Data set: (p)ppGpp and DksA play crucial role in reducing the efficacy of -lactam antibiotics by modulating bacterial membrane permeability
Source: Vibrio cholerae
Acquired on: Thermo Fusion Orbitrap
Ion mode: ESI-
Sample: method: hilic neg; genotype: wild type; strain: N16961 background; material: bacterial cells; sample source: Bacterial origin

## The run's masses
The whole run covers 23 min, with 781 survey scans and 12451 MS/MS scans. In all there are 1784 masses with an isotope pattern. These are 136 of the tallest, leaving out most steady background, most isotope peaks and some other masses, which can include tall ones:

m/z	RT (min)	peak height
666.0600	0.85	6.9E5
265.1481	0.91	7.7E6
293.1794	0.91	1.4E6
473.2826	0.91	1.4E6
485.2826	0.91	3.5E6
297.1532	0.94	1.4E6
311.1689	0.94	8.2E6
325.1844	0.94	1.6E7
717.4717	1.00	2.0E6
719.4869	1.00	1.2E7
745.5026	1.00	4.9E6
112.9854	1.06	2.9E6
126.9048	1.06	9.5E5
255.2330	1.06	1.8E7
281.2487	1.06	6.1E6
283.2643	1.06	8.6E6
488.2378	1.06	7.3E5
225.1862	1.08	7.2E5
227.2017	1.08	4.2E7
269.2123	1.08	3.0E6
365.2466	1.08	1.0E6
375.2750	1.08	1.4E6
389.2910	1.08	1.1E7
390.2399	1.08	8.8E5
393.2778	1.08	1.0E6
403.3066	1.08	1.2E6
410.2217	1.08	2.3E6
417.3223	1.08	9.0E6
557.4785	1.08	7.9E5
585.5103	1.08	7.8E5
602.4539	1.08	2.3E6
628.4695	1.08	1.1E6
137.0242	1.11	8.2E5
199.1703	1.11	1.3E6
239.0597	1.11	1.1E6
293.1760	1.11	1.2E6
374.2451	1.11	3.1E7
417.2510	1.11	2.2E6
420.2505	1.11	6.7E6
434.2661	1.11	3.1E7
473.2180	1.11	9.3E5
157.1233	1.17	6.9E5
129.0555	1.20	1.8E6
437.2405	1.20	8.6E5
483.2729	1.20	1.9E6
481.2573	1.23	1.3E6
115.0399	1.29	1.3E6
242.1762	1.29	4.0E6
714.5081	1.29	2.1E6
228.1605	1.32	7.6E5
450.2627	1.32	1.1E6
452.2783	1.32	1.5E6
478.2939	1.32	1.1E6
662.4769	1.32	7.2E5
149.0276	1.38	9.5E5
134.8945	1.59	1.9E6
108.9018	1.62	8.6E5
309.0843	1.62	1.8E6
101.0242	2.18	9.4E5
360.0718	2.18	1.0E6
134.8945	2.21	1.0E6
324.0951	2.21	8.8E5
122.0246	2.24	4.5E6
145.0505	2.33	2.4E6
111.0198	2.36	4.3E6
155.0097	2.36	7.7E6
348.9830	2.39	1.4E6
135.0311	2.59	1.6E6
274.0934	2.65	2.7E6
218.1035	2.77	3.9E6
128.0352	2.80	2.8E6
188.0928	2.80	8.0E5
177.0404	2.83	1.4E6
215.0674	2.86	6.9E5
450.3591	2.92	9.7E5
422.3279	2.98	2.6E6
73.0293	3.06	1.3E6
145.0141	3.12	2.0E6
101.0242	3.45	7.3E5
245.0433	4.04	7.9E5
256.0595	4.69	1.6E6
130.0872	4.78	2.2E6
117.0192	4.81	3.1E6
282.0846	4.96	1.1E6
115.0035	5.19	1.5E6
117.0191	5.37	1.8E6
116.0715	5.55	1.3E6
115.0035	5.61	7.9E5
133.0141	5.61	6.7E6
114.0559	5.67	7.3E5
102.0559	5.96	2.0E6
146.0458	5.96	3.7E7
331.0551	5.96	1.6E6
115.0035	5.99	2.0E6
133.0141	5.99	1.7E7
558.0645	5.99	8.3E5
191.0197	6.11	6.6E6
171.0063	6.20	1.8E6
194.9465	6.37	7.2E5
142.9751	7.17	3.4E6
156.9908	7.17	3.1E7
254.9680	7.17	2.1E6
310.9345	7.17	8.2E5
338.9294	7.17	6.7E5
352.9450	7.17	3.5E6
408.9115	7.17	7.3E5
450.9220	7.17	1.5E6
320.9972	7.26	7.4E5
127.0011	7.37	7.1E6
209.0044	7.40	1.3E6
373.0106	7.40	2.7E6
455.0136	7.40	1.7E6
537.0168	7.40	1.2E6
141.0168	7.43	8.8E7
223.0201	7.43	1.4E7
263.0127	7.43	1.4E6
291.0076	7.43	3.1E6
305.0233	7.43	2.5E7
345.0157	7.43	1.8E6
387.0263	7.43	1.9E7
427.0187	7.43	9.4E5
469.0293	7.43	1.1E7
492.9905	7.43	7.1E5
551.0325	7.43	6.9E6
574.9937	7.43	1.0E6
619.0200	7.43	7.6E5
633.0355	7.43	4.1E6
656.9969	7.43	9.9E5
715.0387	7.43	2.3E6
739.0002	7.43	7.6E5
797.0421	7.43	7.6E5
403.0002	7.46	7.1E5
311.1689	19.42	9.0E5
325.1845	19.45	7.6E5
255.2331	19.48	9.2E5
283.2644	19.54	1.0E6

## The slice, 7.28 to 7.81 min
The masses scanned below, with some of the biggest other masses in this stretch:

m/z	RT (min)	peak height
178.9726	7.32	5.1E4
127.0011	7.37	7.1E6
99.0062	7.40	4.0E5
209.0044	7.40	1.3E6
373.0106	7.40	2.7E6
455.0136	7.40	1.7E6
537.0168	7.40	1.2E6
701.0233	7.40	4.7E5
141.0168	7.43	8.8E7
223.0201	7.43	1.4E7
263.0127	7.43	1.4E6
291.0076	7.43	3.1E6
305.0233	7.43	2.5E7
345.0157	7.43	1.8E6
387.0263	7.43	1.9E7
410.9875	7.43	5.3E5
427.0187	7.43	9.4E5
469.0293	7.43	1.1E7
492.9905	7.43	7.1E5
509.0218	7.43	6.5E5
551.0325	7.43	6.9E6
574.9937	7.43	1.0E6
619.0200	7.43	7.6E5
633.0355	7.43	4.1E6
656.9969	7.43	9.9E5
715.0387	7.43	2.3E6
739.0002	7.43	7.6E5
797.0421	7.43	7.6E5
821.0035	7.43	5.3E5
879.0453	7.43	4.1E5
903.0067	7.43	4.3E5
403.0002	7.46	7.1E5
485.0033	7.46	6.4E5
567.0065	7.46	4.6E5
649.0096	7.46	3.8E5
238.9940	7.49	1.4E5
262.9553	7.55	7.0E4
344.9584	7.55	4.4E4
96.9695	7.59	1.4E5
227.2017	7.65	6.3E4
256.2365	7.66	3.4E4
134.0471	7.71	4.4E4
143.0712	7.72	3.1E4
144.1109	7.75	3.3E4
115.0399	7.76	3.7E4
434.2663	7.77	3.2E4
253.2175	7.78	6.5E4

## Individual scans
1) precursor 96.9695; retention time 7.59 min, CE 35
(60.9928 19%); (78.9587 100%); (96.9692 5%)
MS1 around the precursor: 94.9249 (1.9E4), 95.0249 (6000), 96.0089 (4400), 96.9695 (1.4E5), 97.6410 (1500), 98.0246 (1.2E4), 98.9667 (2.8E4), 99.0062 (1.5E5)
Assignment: Composition H2O4P-; not identified further. Possibly formed in the source. (p = 0.95).
Annotated peaks: 78.9587: O3P- (loss of H2O) | 96.9692: H2O4P- precursor

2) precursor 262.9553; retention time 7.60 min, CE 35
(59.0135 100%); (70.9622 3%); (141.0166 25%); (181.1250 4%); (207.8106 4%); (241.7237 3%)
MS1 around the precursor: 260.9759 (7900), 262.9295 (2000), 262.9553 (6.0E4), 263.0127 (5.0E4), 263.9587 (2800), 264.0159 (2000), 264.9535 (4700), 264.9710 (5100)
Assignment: Probably not a sample metabolite as such: salt cluster ion, C4H6O8ClNa2-. This scan alone may not settle the call. (p = 0.95)

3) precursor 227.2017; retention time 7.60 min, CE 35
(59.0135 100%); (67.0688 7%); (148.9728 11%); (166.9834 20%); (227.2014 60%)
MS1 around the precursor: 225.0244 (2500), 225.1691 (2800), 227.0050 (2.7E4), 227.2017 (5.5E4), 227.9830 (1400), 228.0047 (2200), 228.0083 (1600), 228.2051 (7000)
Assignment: Likely formula C14H28O2 ([M-H]-, ion C14H27O2-). (p = 0.94).
Chance of each structure for C14H28O2 [M-H]-: Dodecyl acetate, CCCCCCCCCCCCOC(C)=O (0.11) | Myristic acid, CCCCCCCCCCCCCC(=O)O (0.10) | not listed (0.79)
Annotated peaks: 59.0135: C2H3O2- | 227.2014: C14H27O2- precursor

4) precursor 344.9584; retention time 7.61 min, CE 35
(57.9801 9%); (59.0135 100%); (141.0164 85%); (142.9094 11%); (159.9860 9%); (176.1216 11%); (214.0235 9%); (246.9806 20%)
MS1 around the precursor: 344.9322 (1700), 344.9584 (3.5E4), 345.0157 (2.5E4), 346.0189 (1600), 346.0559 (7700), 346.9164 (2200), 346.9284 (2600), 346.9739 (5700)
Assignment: Mass differences fit H3PO4 to 246.9806. No confident formula. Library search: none.

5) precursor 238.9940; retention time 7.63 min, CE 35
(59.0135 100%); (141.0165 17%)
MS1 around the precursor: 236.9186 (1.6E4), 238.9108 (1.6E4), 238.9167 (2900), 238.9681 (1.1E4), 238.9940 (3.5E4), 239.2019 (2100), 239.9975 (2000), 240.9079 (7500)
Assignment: Probably not a sample metabolite as such: salt cluster ion, C4H9O8PNa-. (p = 0.97)

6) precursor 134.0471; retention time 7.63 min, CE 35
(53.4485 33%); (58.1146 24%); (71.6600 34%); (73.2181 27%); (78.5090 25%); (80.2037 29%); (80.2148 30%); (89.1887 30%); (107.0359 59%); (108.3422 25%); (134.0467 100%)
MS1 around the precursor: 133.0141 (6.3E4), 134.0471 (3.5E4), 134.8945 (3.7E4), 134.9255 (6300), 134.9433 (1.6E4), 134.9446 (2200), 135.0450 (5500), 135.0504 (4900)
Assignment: Composition C5H4N5-; not identified further. This scan alone may not settle the call. Much of the strong signal is not assigned to this ion.

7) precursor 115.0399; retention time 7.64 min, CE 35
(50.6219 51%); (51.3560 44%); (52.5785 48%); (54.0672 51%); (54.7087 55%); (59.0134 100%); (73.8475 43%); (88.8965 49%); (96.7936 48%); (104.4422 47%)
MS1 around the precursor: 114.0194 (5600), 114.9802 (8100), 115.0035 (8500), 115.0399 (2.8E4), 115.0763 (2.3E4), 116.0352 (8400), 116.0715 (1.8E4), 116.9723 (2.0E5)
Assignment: Composition C5H7O3-; not identified further. This scan alone may not settle the call. Much of the strong signal is not assigned to this ion. The spectrum may be mixed.

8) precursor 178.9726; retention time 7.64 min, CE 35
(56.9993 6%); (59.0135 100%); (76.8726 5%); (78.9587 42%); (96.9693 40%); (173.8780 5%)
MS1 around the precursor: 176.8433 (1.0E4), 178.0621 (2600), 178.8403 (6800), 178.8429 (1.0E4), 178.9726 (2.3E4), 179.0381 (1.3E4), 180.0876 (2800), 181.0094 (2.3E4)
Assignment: Probably not a sample metabolite as such: salt cluster ion, C2H5O6PNa-. (p = 0.96) The spectrum may be mixed.

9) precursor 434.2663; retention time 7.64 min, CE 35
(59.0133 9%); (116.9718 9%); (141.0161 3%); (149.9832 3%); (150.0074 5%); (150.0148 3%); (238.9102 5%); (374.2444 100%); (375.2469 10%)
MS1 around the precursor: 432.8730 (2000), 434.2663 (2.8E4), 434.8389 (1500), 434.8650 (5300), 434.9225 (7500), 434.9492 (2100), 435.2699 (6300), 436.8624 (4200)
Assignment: Likely formula C21H33N3O3 ([M+CH3COO]-, ion C23H36N3O5-). (p = 0.76). Likely class: Benzene and substituted derivatives.
Chance of each structure for C21H33N3O3 [M+CH3COO]-: CC(C)(C)C(=O)Nc1cc(NC(=O)C(C)(C)C)cc(NC(=O)C(C)(C)C)c1 (0.40) | N-[3,5-bis(3-methylbutanoylamino)phenyl]-3-methylbutanamide, CC(C)CC(=O)Nc1cc(NC(=O)CC(C)C)cc(NC(=O)CC(C)C)c1 (0.04) | not listed (0.56)
Annotated peaks: 59.0133: C2H3O2- | 374.2444: C21H32N3O3- (loss of C2H4O2)

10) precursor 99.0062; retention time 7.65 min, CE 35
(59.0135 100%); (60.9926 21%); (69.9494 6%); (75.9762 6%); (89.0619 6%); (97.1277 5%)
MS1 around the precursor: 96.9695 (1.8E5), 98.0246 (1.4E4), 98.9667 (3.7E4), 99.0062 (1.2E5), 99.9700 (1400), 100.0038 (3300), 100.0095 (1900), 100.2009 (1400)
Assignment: Probably not a sample metabolite as such: salt cluster ion, C2H4O3Na-. This scan alone may not settle the call. (p = 0.95)

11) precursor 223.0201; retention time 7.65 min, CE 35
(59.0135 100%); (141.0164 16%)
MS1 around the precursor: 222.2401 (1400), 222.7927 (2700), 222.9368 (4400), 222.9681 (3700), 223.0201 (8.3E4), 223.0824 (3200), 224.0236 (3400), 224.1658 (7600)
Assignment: Probably not a sample metabolite as such: salt cluster ion, C6H9O6Na2-. (p = 0.97)

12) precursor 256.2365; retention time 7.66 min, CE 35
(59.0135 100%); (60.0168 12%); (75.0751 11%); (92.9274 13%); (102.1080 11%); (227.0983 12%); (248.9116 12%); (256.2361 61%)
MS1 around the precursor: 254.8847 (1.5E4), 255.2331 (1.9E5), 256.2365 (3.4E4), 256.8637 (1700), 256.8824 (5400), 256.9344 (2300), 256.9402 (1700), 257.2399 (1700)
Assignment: Likely formula C16H32O2 ([M-H]-, ion C16H31O2-). What was isolated is the M+1 isotope of that ion. (p = 0.74)

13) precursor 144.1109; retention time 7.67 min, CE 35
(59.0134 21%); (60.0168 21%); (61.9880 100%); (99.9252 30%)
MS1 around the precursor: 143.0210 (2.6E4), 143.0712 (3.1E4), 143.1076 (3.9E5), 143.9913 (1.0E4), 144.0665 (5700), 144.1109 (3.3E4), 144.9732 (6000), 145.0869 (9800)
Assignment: Tentative composition C8H15O2-. What was isolated is the M+1 isotope of that ion.

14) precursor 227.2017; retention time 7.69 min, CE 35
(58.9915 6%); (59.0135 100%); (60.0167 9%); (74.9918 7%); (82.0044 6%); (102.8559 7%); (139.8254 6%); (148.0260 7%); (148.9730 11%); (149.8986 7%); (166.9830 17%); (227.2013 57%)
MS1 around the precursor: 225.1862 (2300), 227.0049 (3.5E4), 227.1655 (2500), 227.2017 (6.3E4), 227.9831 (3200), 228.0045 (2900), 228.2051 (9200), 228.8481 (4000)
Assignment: Likely formula C14H28O2 ([M-H]-, ion C14H27O2-). This scan alone may not settle the call. (p = 0.72).
Chance of each structure for C14H28O2 [M-H]-: Dodecyl acetate, CCCCCCCCCCCCOC(C)=O (0.22) | not listed (0.78)
Annotated peaks: 59.0135: C2H3O2- | 227.2013: C14H27O2- precursor

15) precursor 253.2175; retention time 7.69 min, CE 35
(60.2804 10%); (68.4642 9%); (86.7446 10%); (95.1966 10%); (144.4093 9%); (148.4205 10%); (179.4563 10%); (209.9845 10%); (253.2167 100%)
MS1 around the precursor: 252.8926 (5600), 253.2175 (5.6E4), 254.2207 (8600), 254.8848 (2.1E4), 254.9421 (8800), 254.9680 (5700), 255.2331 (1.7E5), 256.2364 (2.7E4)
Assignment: Tentative composition C16H29O2-. This scan alone may not settle the call.

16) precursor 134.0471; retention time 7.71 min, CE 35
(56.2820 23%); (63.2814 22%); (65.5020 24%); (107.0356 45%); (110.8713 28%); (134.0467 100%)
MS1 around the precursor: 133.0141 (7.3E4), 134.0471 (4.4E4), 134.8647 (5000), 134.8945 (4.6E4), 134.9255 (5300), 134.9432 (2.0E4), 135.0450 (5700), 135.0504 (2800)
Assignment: Composition C5H4N5-; not identified further. This scan alone may not settle the call.

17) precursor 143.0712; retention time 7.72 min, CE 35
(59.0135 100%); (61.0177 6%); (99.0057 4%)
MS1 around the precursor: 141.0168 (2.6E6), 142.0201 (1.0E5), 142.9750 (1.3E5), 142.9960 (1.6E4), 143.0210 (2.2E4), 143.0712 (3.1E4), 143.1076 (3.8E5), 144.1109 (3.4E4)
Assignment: Likely formula C7H12O3 ([M-H]-, ion C7H11O3-). (p = 0.77) The spectrum may be mixed.
Annotated peaks: 59.0135: C2H3O2- (loss of C5H8O)

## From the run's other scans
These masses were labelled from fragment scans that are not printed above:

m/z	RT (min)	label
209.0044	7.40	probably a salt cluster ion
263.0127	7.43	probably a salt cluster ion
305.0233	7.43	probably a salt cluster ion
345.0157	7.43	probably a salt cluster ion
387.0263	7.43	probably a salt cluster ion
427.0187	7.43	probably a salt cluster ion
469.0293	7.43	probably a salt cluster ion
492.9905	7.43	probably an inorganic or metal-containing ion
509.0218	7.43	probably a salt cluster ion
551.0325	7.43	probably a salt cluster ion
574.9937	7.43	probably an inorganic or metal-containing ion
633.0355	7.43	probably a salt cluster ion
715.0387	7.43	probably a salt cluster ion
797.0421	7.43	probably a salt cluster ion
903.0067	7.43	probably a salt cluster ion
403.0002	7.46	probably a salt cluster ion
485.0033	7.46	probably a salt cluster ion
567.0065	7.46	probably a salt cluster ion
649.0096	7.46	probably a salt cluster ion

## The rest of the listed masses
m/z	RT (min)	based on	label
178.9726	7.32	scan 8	probably a salt cluster ion
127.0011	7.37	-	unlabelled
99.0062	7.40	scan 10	probably a salt cluster ion
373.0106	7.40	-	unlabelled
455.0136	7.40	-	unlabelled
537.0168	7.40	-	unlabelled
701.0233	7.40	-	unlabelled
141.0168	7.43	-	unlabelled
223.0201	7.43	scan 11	probably a salt cluster ion
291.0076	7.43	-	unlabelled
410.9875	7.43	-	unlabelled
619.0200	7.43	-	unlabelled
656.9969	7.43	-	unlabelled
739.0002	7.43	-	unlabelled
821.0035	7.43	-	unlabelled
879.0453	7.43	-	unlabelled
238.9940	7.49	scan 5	probably a salt cluster ion
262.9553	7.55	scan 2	probably a salt cluster ion
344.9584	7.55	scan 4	unlabelled
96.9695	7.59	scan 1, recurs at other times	probably H2O4P- (perhaps background, or a peak's tail)
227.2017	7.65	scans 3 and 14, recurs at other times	probably C14H28O2 [M-H]- (perhaps background, or a peak's tail)
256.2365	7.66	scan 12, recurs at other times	perhaps an isotope peak of C16H31O2- (perhaps background, or a peak's tail)
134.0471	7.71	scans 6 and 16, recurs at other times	probably C5H4N5- (the spectrum may be mixed) (perhaps background, or a peak's tail)
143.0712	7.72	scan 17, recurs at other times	probably C7H12O3 [M-H]- (the spectrum may be mixed) (perhaps background, or a peak's tail)
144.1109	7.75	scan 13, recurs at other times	perhaps an isotope peak of C8H15O2- (perhaps background, or a peak's tail)
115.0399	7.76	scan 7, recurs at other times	probably C5H7O3- (the spectrum may be mixed) (perhaps background, or a peak's tail)
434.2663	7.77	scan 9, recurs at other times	probably C21H33N3O3 [M+CH3COO]- (perhaps background, or a peak's tail)
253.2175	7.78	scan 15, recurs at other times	tentatively C16H29O2- (perhaps background, or a peak's tail)